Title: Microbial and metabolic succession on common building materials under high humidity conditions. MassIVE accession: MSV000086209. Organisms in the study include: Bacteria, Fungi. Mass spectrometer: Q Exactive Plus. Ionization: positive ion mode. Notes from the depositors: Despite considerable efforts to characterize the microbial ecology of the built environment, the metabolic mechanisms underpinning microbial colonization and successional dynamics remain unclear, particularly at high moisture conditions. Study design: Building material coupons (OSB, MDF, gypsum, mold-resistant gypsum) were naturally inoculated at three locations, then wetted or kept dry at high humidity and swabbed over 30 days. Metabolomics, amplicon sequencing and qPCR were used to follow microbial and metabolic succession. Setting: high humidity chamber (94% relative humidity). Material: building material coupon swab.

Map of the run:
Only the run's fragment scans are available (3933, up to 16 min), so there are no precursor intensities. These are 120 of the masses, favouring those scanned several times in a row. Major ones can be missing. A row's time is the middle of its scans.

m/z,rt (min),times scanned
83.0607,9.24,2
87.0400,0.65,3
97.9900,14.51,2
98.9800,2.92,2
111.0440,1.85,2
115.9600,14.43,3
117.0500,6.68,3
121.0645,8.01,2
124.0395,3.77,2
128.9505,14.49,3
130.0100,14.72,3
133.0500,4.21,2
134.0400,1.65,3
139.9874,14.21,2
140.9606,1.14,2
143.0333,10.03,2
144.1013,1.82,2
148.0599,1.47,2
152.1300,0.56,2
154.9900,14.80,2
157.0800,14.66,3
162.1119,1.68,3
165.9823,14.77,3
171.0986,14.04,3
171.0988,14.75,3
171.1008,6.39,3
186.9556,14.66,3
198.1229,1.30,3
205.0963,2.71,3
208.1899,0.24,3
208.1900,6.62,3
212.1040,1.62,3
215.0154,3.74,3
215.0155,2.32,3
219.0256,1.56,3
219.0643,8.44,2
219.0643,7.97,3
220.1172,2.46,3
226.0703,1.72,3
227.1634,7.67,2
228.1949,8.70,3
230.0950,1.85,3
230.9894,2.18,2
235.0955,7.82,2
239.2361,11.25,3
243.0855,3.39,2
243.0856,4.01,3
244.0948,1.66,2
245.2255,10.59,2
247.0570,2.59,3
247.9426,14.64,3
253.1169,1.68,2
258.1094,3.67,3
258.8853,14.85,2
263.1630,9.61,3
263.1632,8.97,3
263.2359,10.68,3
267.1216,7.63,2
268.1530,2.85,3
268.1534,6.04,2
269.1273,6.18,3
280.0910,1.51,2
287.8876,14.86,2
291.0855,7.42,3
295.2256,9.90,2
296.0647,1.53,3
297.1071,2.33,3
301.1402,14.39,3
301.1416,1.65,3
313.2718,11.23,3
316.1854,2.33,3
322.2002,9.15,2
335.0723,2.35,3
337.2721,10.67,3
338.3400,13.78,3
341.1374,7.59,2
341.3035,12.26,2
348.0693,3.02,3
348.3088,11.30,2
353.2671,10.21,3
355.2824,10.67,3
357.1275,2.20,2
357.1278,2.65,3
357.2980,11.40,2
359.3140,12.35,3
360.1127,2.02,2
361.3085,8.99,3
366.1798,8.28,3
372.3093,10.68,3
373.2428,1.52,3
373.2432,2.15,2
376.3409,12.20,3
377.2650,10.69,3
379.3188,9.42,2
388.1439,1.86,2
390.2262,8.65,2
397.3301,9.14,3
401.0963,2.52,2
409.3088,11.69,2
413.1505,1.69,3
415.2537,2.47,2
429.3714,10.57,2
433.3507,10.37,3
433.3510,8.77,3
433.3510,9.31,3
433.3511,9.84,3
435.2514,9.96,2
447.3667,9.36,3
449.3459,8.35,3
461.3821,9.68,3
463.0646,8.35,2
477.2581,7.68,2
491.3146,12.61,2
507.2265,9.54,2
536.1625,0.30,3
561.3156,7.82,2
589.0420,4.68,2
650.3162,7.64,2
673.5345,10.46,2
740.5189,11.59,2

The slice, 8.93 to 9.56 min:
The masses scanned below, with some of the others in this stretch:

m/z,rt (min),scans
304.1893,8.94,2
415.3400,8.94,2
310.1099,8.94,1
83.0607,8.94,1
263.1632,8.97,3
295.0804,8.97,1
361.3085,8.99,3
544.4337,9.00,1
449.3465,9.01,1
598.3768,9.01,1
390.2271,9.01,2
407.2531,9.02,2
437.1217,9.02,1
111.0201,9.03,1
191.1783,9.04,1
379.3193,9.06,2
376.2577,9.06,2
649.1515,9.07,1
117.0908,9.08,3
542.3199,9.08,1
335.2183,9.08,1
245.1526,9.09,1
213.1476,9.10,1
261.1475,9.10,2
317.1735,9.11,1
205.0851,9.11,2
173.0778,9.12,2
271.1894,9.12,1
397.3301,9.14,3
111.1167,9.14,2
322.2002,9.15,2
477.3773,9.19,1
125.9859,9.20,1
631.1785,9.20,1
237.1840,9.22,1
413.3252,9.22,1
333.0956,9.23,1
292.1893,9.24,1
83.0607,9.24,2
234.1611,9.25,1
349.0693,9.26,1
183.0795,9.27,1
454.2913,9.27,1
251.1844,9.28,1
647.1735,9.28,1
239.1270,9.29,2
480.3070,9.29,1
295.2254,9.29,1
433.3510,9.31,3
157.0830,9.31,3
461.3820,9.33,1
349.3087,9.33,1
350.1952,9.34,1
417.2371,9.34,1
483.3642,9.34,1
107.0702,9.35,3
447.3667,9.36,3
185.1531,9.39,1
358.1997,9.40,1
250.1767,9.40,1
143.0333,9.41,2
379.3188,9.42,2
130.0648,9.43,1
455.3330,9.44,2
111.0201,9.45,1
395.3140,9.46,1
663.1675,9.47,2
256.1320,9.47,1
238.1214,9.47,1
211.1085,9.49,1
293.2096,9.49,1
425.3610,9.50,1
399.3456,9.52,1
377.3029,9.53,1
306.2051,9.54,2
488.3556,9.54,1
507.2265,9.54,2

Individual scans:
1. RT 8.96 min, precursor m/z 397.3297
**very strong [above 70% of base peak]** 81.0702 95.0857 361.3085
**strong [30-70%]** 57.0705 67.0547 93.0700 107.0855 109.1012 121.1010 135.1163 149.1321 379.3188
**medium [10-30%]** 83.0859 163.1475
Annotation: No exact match. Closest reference: FA 20:2 ([M+H]+ 309.2788), shifted by +88.0524 (+C4H8O2). (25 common, 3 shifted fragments) Likely C24H44O4, observed as [M+H]+. Treat the relationship as a lead only.
Peaks:
  67.0547: C5H7+
  81.0702: C6H9+
  83.0859: C6H11+
  93.0700: C7H9+
  95.0857: C7H11+
  107.0855: C8H11+
  109.1012: C8H13+
  121.1010: C9H13+
  135.1163: C10H15+
  149.1321: C11H17+
  163.1475: C12H19+
  361.3085: C24H41O2+ (2 H2O lost)
  379.3188: C24H43O3+ (H2O lost)

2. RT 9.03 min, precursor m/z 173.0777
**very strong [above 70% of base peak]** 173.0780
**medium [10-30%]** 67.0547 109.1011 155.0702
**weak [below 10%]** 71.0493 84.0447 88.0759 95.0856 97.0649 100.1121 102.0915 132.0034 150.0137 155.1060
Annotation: Best ion formula, uncertain: C6H14NaO4+.

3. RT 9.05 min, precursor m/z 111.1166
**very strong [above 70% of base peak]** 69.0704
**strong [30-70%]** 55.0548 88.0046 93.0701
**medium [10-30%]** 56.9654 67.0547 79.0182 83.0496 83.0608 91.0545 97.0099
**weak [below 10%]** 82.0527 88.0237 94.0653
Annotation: The ion is C8H15+.

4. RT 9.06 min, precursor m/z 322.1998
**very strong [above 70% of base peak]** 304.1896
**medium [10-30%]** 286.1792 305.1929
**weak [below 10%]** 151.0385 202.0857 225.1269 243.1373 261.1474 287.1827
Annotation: C18H28NO4+; most likely C18H27NO4 as [M+H]+. No structure assigned. (p = 0.90).
Peaks:
  243.1373: C16H19O2+
  286.1792: C18H24NO2+ (2 H2O lost)
  304.1896: C18H26NO3+ (H2O lost)

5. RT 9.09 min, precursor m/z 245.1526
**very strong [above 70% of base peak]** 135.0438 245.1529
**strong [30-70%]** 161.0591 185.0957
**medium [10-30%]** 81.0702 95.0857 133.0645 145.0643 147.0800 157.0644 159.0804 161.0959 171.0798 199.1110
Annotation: The ion is C16H21O2+. (p = 0.99).
Peaks:
  81.0702: C6H9+
  95.0857: C7H11+
  133.0645: C9H9O+
  135.0438: C8H7O2+
  145.0643: C10H9O+
  147.0800: C10H11O+ (C6H10O lost)
  157.0644: C11H9O+ (C5H12O lost)
  159.0804: C11H11O+ (C5H10O lost)
  161.0591: C10H9O2+ (C6H12 lost)
  161.0959: C11H13O+ (C5H8O lost)
  171.0798: C12H11O+ (C4H10O lost)
  185.0957: C13H13O+ (C3H8O lost)
  199.1110: C14H15O+ (C2H6O lost)
  245.1529: C16H21O2+ precursor

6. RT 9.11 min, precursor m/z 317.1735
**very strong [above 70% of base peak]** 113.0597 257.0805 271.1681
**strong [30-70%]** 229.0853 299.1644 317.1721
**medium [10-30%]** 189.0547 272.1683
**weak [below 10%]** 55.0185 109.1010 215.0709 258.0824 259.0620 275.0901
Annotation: The ion is C19H25O4+. (p = 0.98).
Peaks:
  55.0185: C3H3O+
  109.1010: C8H13+
  113.0597: C6H9O2+
  189.0547: C11H9O3+
  215.0709: C13H11O3+
  229.0853: C14H13O3+ (C5H12O lost)
  271.1681: C18H23O2+ (CH2O2 lost)
  299.1644: C19H23O3+ (H2O lost)
  317.1721: C19H25O4+ precursor

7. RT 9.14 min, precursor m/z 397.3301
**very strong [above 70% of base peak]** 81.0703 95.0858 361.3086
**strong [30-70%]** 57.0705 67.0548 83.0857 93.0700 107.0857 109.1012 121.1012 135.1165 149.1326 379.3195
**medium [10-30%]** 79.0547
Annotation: Level 3: related to FA 20:2, with +C4H8O2 (+88.0524 Da). (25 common, 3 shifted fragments) So [M+H]+ of C24H44O4. The scaffold is a hypothesis.
Peaks:
  67.0548: C5H7+
  79.0547: C6H7+
  81.0703: C6H9+
  83.0857: C6H11+
  93.0700: C7H9+
  95.0858: C7H11+
  107.0857: C8H11+
  109.1012: C8H13+
  121.1012: C9H13+
  135.1165: C10H15+
  149.1326: C11H17+
  361.3086: C24H41O2+ (2 H2O lost)
  379.3195: C24H43O3+ (H2O lost)

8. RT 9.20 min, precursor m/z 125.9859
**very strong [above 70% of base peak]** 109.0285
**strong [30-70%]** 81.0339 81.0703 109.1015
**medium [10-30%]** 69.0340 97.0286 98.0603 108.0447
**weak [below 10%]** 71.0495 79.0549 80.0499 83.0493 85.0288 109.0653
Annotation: No confident match or formula.

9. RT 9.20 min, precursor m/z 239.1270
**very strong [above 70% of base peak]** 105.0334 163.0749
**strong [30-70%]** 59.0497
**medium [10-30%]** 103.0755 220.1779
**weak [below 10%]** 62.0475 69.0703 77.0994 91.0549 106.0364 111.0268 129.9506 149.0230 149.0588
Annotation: C13H19O4+; most likely C13H18O4 as [M+H]+. No structure assigned. (p = 0.98).
Peaks:
  59.0497: C3H7O+
  91.0549: C7H7+
  103.0755: C5H11O2+
  105.0334: C7H5O+
  149.0588: C9H9O2+ (C4H10O2 lost)
  163.0749: C10H11O2+ (C3H8O2 lost)
Chance of each structure for C13H18O4 [M+H]+:
  2-[2-(2-methoxyethoxy)ethoxy]-1-phenylethanone, COCCOCCOCC(=O)c1ccccc1 0.14
  1-(2-hydroxypropoxy)propan-2-yl benzoate, CC(O)COCC(C)OC(=O)c1ccccc1 0.09
  other 0.77

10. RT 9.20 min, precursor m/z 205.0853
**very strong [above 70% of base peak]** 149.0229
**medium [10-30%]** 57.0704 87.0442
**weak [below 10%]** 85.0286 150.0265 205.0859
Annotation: The ion is C12H13O3+. (p = 1.00).
Peaks:
  57.0704: C4H9+
  87.0442: C4H7O2+
  149.0229: C8H5O3+ (C4H8 lost)
  205.0859: C12H13O3+ precursor

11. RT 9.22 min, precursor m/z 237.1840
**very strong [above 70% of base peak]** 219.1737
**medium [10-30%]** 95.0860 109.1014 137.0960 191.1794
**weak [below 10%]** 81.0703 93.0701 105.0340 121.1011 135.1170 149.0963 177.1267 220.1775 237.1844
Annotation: The ion is C15H25O2+. (p = 1.00).
Peaks:
  81.0703: C6H9+
  95.0860: C7H11+
  109.1014: C8H13+
  121.1011: C9H13+
  135.1170: C10H15+
  137.0960: C9H13O+
  149.0963: C10H13O+ (C5H12O lost)
  191.1794: C14H23+ (CH2O2 lost)
  219.1737: C15H23O+ (H2O lost)
  237.1844: C15H25O2+ precursor

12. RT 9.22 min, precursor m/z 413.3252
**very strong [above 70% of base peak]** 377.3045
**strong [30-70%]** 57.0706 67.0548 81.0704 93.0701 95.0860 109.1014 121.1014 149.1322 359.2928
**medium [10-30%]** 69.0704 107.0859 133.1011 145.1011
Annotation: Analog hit: 13,14-dihydro Prostaglandin F1-alpha | CCCCCC(O)CCC1C(O)CC(O)C1CCCCCCC(=O)O | [M+H]+ | delta +54.0470 | +C4H6. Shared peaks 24, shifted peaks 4. Likely C24H44O5, observed as [M+H]+. Treat the relationship as a lead only.
Peaks:
  67.0548: C5H7+
  69.0704: C5H9+
  81.0704: C6H9+
  93.0701: C7H9+
  95.0860: C7H11+
  107.0859: C8H11+
  109.1014: C8H13+
  121.1014: C9H13+
  133.1011: C10H13+
  145.1011: C11H13+
  149.1322: C11H17+
  359.2928: C24H39O2+ (3 H2O lost)
  377.3045: C24H41O3+ (2 H2O lost)

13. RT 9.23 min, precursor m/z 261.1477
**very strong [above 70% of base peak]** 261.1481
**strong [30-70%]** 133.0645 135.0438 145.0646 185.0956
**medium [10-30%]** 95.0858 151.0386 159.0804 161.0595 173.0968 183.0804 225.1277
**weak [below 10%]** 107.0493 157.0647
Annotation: The ion is C16H21O3+. (p = 1.00).
Peaks:
  95.0858: C7H11+
  107.0493: C7H7O+
  133.0645: C9H9O+
  135.0438: C8H7O2+
  145.0646: C10H9O+
  151.0386: C8H7O3+
  157.0647: C11H9O+
  159.0804: C11H11O+
  161.0595: C10H9O2+
  173.0968: C12H13O+ (C4H8O2 lost)
  183.0804: C13H11O+
  185.0956: C13H13O+ (C3H8O2 lost)
  225.1277: C16H17O+ (2 H2O lost)
  261.1481: C16H21O3+ precursor

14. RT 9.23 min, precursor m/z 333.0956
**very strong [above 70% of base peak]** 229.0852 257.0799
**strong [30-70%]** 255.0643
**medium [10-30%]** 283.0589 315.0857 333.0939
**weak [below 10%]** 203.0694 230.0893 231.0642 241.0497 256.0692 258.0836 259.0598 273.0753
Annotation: Level 3: related to the [M+H]+ ion of (R)Semivioxanthin, COc1cc(O)c2c(O)c3c(cc2c1)CC(C)OC3=O, with +C2H2O2 (+58.0055 Da). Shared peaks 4, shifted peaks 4. Ion C17H17O7+, neutral C17H16O7. The link is tentative.
Peaks:
  229.0852: C14H13O3+
  255.0643: C15H11O4+ (C2H6O3 lost)
  257.0799: C15H13O4+ (C2H4O3 lost)
  283.0589: C16H11O5+
  315.0857: C17H15O6+ (H2O lost)
  333.0939: C17H17O7+ precursor

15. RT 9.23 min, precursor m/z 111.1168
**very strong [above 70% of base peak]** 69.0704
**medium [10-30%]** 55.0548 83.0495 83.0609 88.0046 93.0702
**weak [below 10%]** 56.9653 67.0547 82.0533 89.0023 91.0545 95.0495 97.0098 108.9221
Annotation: The ion is C8H15+. Possibly formed in the source. (p = 1.00).
Peaks:
  55.0548: C4H7+ (C4H8 lost)
  67.0547: C5H7+ (C3H8 lost)
  69.0704: C5H9+ (C3H6 lost)

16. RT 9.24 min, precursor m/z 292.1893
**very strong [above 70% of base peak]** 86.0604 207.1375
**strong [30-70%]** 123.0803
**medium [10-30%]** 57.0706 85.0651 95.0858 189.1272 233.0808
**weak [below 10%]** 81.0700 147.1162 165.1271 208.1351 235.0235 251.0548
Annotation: C17H26NO3+; most likely C17H25NO3 as [M+H]+. No structure assigned. (p = 0.79).
Peaks:
  57.0706: C4H9+
  85.0651: C5H9O+
  86.0604: C4H8NO+
  95.0858: C7H11+
  123.0803: C8H11O+
  165.1271: C11H17O+
  189.1272: C13H17O+
  207.1375: C13H19O2+ (C4H7NO lost)

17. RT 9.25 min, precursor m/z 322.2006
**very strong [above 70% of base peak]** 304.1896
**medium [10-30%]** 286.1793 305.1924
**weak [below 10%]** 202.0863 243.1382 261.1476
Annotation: C18H28NO4+; most likely C18H27NO4 as [M+H]+. No structure assigned. (p = 0.90).
Peaks:
  243.1382: C16H19O2+
  286.1793: C18H24NO2+ (2 H2O lost)
  304.1896: C18H26NO3+ (H2O lost)

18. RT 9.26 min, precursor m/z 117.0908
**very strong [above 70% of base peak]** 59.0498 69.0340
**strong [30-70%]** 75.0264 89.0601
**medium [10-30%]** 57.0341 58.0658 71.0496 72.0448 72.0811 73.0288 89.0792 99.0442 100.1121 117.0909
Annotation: The ion is C6H13O2+. (p = 0.97).
Peaks:
  57.0341: C3H5O+ (C3H8O lost)
  59.0498: C3H7O+ (C3H6O lost)
  69.0340: C4H5O+
  71.0496: C4H7O+ (C2H6O lost)
  73.0288: C3H5O2+ (C3H8 lost)
  89.0601: C4H9O2+ (C2H4 lost)
  117.0909: C6H13O2+ precursor

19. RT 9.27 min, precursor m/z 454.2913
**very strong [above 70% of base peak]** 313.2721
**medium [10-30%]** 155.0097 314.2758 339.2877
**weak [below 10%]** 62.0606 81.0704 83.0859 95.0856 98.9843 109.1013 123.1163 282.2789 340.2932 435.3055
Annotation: lysophosphatidylethanolamine; LPE 16:0; C21H44NO7P; [M+H]+. The spectrum gives chain length, not branching or attachment site.
Peaks:
  62.0606: C2H8NO+
  81.0704: C6H9+
  83.0859: C6H11+
  95.0856: C7H11+
  109.1013: C8H13+
  155.0097: C3H8O5P+
  282.2789: C18H36NO+
  313.2721: C19H37O3+

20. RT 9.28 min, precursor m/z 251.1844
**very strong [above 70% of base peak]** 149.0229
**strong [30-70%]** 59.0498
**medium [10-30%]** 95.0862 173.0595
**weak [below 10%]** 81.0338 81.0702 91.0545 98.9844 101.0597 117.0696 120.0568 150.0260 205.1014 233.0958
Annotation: Best ion formula, uncertain: C12H27O5+. This spectrum alone may not be enough to confirm it. Much of the strong signal is not assigned to this ion.

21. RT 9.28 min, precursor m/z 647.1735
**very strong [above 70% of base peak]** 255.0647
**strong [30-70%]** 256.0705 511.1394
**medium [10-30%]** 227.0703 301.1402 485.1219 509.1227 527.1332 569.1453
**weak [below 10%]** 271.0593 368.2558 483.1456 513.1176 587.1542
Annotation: Best ion formula, uncertain: C34H31O13+. (p = 0.51).
Peaks:
  227.0703: C14H11O3+
  255.0647: C15H11O4+
  271.0593: C15H11O5+
  483.1456: C29H23O7+
  485.1219: C28H21O8+
  509.1227: C30H21O8+
  511.1394: C30H23O8+
  513.1176: C29H21O9+
  527.1332: C30H23O9+
  569.1453: C32H25O10+ (C2H6O3 lost)
  587.1542: C32H27O11+ (C2H4O2 lost)

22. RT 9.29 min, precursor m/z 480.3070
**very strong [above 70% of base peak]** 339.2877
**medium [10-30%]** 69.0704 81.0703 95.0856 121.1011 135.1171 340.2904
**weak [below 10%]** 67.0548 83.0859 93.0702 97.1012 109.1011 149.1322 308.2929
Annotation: LPE 18:1, C23H46NO7P, [M+H]+; lysophosphatidylethanolamine by its class-specific fragments. Double-bond position and branching are not determined.
Peaks:
  67.0548: C5H7+
  69.0704: C5H9+
  81.0703: C6H9+
  83.0859: C6H11+
  93.0702: C7H9+
  95.0856: C7H11+
  97.1012: C7H13+
  109.1011: C8H13+
  121.1011: C9H13+
  135.1171: C10H15+
  149.1322: C11H17+
  308.2929: C20H38NO+
  339.2877: C21H39O3+

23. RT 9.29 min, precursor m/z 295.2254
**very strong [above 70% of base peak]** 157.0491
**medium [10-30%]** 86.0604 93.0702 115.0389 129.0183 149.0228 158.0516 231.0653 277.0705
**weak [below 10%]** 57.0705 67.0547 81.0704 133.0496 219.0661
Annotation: The ion is C18H31O3+. This scan alone may not settle the call. Much of the strong signal is not assigned to this ion.

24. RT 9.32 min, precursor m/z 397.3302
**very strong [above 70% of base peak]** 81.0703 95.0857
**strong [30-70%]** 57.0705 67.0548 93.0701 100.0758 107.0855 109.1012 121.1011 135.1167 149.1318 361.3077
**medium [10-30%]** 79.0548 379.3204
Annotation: The ion is C24H45O4+. (p = 0.97).
Peaks:
  57.0705: C4H9+
  67.0548: C5H7+
  79.0548: C6H7+
  81.0703: C6H9+
  93.0701: C7H9+
  95.0857: C7H11+
  107.0855: C8H11+
  109.1012: C8H13+
  121.1011: C9H13+
  135.1167: C10H15+
  149.1318: C11H17+
  379.3204: C24H43O3+ (H2O lost)

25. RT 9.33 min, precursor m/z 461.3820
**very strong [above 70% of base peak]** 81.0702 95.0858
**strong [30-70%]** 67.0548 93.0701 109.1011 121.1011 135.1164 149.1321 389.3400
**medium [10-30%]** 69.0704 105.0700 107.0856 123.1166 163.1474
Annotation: C26H53O6+; most likely C26H52O6 as [M+H]+. No structure assigned. (p = 0.95).
Peaks:
  67.0548: C5H7+
  69.0704: C5H9+
  81.0702: C6H9+
  93.0701: C7H9+
  95.0858: C7H11+
  105.0700: C8H9+
  107.0856: C8H11+
  109.1011: C8H13+
  121.1011: C9H13+
  123.1166: C9H15+
  135.1164: C10H15+
  149.1321: C11H17+
  163.1474: C12H19+
  389.3400: C26H45O2+
Chance of each structure for C26H52O6 [M+H]+:
  CCCCCCCCCC(O)C(O)CCC(O)C(O)CCCCCCCCCCC(=O)O (in silico) 0.09
  2,16,17,21-tetrahydroxyhexacosanoic acid, CCCCCC(O)CCCC(O)C(O)CCCCCCCCCCCCCC(O)C(=O)O 0.05
  other 0.86

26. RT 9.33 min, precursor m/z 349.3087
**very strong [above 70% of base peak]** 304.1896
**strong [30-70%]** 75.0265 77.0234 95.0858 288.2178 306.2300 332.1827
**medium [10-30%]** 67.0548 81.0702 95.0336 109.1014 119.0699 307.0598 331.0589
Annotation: Best ion formula, uncertain: C23H41O2+. Much of the strong signal is not assigned to this ion.

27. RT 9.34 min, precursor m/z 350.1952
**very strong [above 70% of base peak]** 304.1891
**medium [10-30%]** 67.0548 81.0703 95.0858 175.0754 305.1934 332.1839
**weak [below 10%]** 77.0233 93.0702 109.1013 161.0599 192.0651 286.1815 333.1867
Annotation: C19H28NO5+; most likely C19H27NO5 as [M+H]+. No structure assigned. (p = 0.89).
Peaks:
  67.0548: C5H7+
  77.0233: C2H5O3+
  81.0703: C6H9+
  93.0702: C7H9+
  95.0858: C7H11+
  109.1013: C8H13+
  161.0599: C10H9O2+
  175.0754: C11H11O2+
  192.0651: C10H10NO3+
  304.1891: C18H26NO3+ (CH2O2 lost)
  332.1839: C19H26NO4+ (H2O lost)

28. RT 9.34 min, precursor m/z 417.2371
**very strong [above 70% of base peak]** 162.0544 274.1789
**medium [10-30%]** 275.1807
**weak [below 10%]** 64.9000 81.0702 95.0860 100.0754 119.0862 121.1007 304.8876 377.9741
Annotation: Ranked ion formulas (unconfirmed): C23H33N2O5+, score 0.63. Top candidate: [M+H]+ of C23H32N2O5. Under C23H33N2O5+: fragment formulas: 274.1789 C17H24NO2+, 162.0544 C9H8NO2+, 121.1007 C9H13+, 95.0860 C7H11+, 81.0702 C6H9+.

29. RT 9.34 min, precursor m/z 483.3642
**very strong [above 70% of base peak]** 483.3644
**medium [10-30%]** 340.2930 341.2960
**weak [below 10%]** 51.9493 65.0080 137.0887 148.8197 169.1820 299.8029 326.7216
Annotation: Elutes with scan 25, and together they fit one molecule, C26H52O6, as [M+H]+ there and [M+Na]+ here. That would make the ion C26H52NaO6+.

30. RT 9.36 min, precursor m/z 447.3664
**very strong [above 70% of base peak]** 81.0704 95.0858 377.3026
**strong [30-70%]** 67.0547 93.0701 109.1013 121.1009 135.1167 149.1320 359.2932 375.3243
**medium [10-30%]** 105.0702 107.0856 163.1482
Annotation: Best ion formula, uncertain: C25H51O6+. (p = 0.56).
Peaks:
  67.0547: C5H7+
  81.0704: C6H9+
  93.0701: C7H9+
  95.0858: C7H11+
  105.0702: C8H9+
  107.0856: C8H11+
  109.1013: C8H13+
  121.1009: C9H13+
  135.1167: C10H15+
  149.1320: C11H17+
  163.1482: C12H19+
  359.2932: C24H39O2+
  375.3243: C25H43O2+
  377.3026: C24H41O3+

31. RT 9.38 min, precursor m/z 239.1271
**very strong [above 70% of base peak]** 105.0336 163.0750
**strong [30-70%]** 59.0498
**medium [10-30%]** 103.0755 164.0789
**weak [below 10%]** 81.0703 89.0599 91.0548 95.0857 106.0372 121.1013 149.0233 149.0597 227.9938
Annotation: C13H19O4+; most likely C13H18O4 as [M+H]+. No structure assigned. (p = 0.99).
Peaks:
  59.0498: C3H7O+
  103.0755: C5H11O2+
  105.0336: C7H5O+
  163.0750: C10H11O2+ (C3H8O2 lost)
Chance of each structure for C13H18O4 [M+H]+:
  2-[2-(2-methoxyethoxy)ethoxy]-1-phenylethanone, COCCOCCOCC(=O)c1ccccc1 0.14
  1-(2-hydroxypropoxy)propan-2-yl benzoate, CC(O)COCC(C)OC(=O)c1ccccc1 0.09
  other 0.77

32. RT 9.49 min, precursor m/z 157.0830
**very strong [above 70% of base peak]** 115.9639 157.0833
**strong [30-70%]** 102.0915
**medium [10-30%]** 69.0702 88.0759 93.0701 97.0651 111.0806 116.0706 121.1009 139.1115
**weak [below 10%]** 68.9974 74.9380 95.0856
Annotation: Best ion formula, uncertain: C6H14NaO3+. Another ion of the same compound would help confirm this. Much of the strong signal is not assigned to this ion.

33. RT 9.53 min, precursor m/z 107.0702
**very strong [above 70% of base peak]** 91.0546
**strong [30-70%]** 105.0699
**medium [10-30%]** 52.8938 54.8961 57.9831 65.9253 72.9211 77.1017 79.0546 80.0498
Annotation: The ion is C4H11O3+. This scan alone may not settle the call. Much of the strong signal is not assigned to this ion.

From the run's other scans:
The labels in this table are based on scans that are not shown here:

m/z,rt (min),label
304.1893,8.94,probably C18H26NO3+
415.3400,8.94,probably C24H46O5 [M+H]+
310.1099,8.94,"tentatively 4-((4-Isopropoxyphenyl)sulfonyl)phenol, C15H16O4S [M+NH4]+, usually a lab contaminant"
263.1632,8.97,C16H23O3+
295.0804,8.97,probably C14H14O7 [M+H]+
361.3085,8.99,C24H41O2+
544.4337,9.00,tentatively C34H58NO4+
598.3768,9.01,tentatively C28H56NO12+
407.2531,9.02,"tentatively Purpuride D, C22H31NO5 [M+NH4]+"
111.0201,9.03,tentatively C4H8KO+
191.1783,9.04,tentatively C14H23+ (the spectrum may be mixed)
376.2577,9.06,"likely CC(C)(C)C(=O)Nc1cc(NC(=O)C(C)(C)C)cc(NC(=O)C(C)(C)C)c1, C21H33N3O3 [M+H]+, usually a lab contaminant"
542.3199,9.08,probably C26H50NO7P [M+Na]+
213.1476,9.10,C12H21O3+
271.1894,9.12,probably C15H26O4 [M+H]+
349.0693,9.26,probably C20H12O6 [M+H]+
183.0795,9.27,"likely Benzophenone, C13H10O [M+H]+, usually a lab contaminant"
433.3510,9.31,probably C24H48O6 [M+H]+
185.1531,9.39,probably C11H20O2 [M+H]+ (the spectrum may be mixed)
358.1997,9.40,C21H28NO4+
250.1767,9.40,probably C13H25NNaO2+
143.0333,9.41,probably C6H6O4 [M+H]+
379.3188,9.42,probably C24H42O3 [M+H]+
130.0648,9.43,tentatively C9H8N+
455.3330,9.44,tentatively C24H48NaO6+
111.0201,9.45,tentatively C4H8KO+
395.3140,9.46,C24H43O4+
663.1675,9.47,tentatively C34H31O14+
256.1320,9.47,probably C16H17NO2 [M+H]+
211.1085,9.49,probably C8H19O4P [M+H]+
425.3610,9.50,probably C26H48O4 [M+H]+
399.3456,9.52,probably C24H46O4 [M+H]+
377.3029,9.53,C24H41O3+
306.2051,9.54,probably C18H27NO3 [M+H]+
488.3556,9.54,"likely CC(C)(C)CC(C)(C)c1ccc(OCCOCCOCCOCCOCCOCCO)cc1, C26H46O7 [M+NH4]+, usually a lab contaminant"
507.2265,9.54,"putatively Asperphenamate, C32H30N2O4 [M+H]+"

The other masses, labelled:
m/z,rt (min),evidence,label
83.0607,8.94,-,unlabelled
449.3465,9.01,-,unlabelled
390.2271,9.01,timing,probably [M+H]+ of the molecule that gives 407.2531 (tentatively Purpuride D)
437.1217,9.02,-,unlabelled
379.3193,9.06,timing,probably [M+H-H2O]+ of the molecule that gives 397.3301 (C24H44O4)
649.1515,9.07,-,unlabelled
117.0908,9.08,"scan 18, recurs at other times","C6H13O2+ (perhaps background, or a peak's tail)"
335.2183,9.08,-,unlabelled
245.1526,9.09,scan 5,C16H21O2+
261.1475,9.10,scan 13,C16H21O3+
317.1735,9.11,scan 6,C19H25O4+
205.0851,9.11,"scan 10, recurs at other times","C12H13O3+ (perhaps background, or a peak's tail)"
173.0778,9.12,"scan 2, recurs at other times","tentatively C6H14NaO4+ (perhaps background, or a peak's tail)"
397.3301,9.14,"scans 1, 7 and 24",probably C24H44O4 [M+H]+
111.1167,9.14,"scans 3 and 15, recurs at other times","probably C8H15+ (perhaps background, or a peak's tail)"
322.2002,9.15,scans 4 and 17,probably C18H27NO4 [M+H]+
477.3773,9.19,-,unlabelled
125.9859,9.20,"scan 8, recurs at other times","unlabelled (perhaps background, or a peak's tail)"
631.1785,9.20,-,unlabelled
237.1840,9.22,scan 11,C15H25O2+
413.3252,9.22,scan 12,probably C24H44O5 [M+H]+
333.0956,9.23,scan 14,probably C17H16O7 [M+H]+
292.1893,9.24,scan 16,probably C17H25NO3 [M+H]+
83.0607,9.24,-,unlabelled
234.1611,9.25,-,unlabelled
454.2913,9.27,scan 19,"LPE 16:0, C21H44NO7P [M+H]+"
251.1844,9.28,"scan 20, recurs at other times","tentatively C12H27O5+ (the spectrum may be mixed) (perhaps background, or a peak's tail)"
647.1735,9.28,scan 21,tentatively C34H31O13+
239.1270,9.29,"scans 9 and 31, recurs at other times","probably C13H18O4 [M+H]+ (perhaps background, or a peak's tail)"
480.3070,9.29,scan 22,"LPE 18:1, C23H46NO7P [M+H]+"
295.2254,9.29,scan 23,probably C18H31O3+ (the spectrum may be mixed)
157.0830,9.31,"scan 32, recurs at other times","tentatively C6H14NaO3+ (the spectrum may be mixed) (perhaps background, or a peak's tail)"
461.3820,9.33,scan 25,probably C26H52O6 [M+H]+
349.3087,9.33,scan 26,tentatively C23H41O2+ (the spectrum may be mixed)
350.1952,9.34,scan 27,probably C19H27NO5 [M+H]+
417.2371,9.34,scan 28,unlabelled
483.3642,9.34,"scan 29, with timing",probably [M+Na]+ of the molecule that gives 461.3820 (C26H52O6)
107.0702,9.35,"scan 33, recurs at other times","probably C4H11O3+ (the spectrum may be mixed) (perhaps background, or a peak's tail)"
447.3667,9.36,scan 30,tentatively C25H51O6+
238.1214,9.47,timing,probably [M+H-H2O]+ of the molecule that gives 256.1320 (C16H17NO2)
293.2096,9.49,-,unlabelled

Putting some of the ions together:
- At 9.02 min, 2 masses probably come from one molecule, tentatively Purpuride D (C22H31NO5): 407.2531 [M+NH4]+ and 390.2271 [M+H]+.
- At 9.14 min, 2 masses probably come from one molecule, C24H44O4: 397.3301 [M+H]+ and 379.3193 [M+H-H2O]+.
- At 9.33 min, 2 masses probably come from one molecule, C26H52O6: 461.3820 [M+H]+ and 483.3642 [M+Na]+.
- At 9.47 min, 2 masses probably come from one molecule, C16H17NO2: 256.1320 [M+H]+ and 238.1214 [M+H-H2O]+.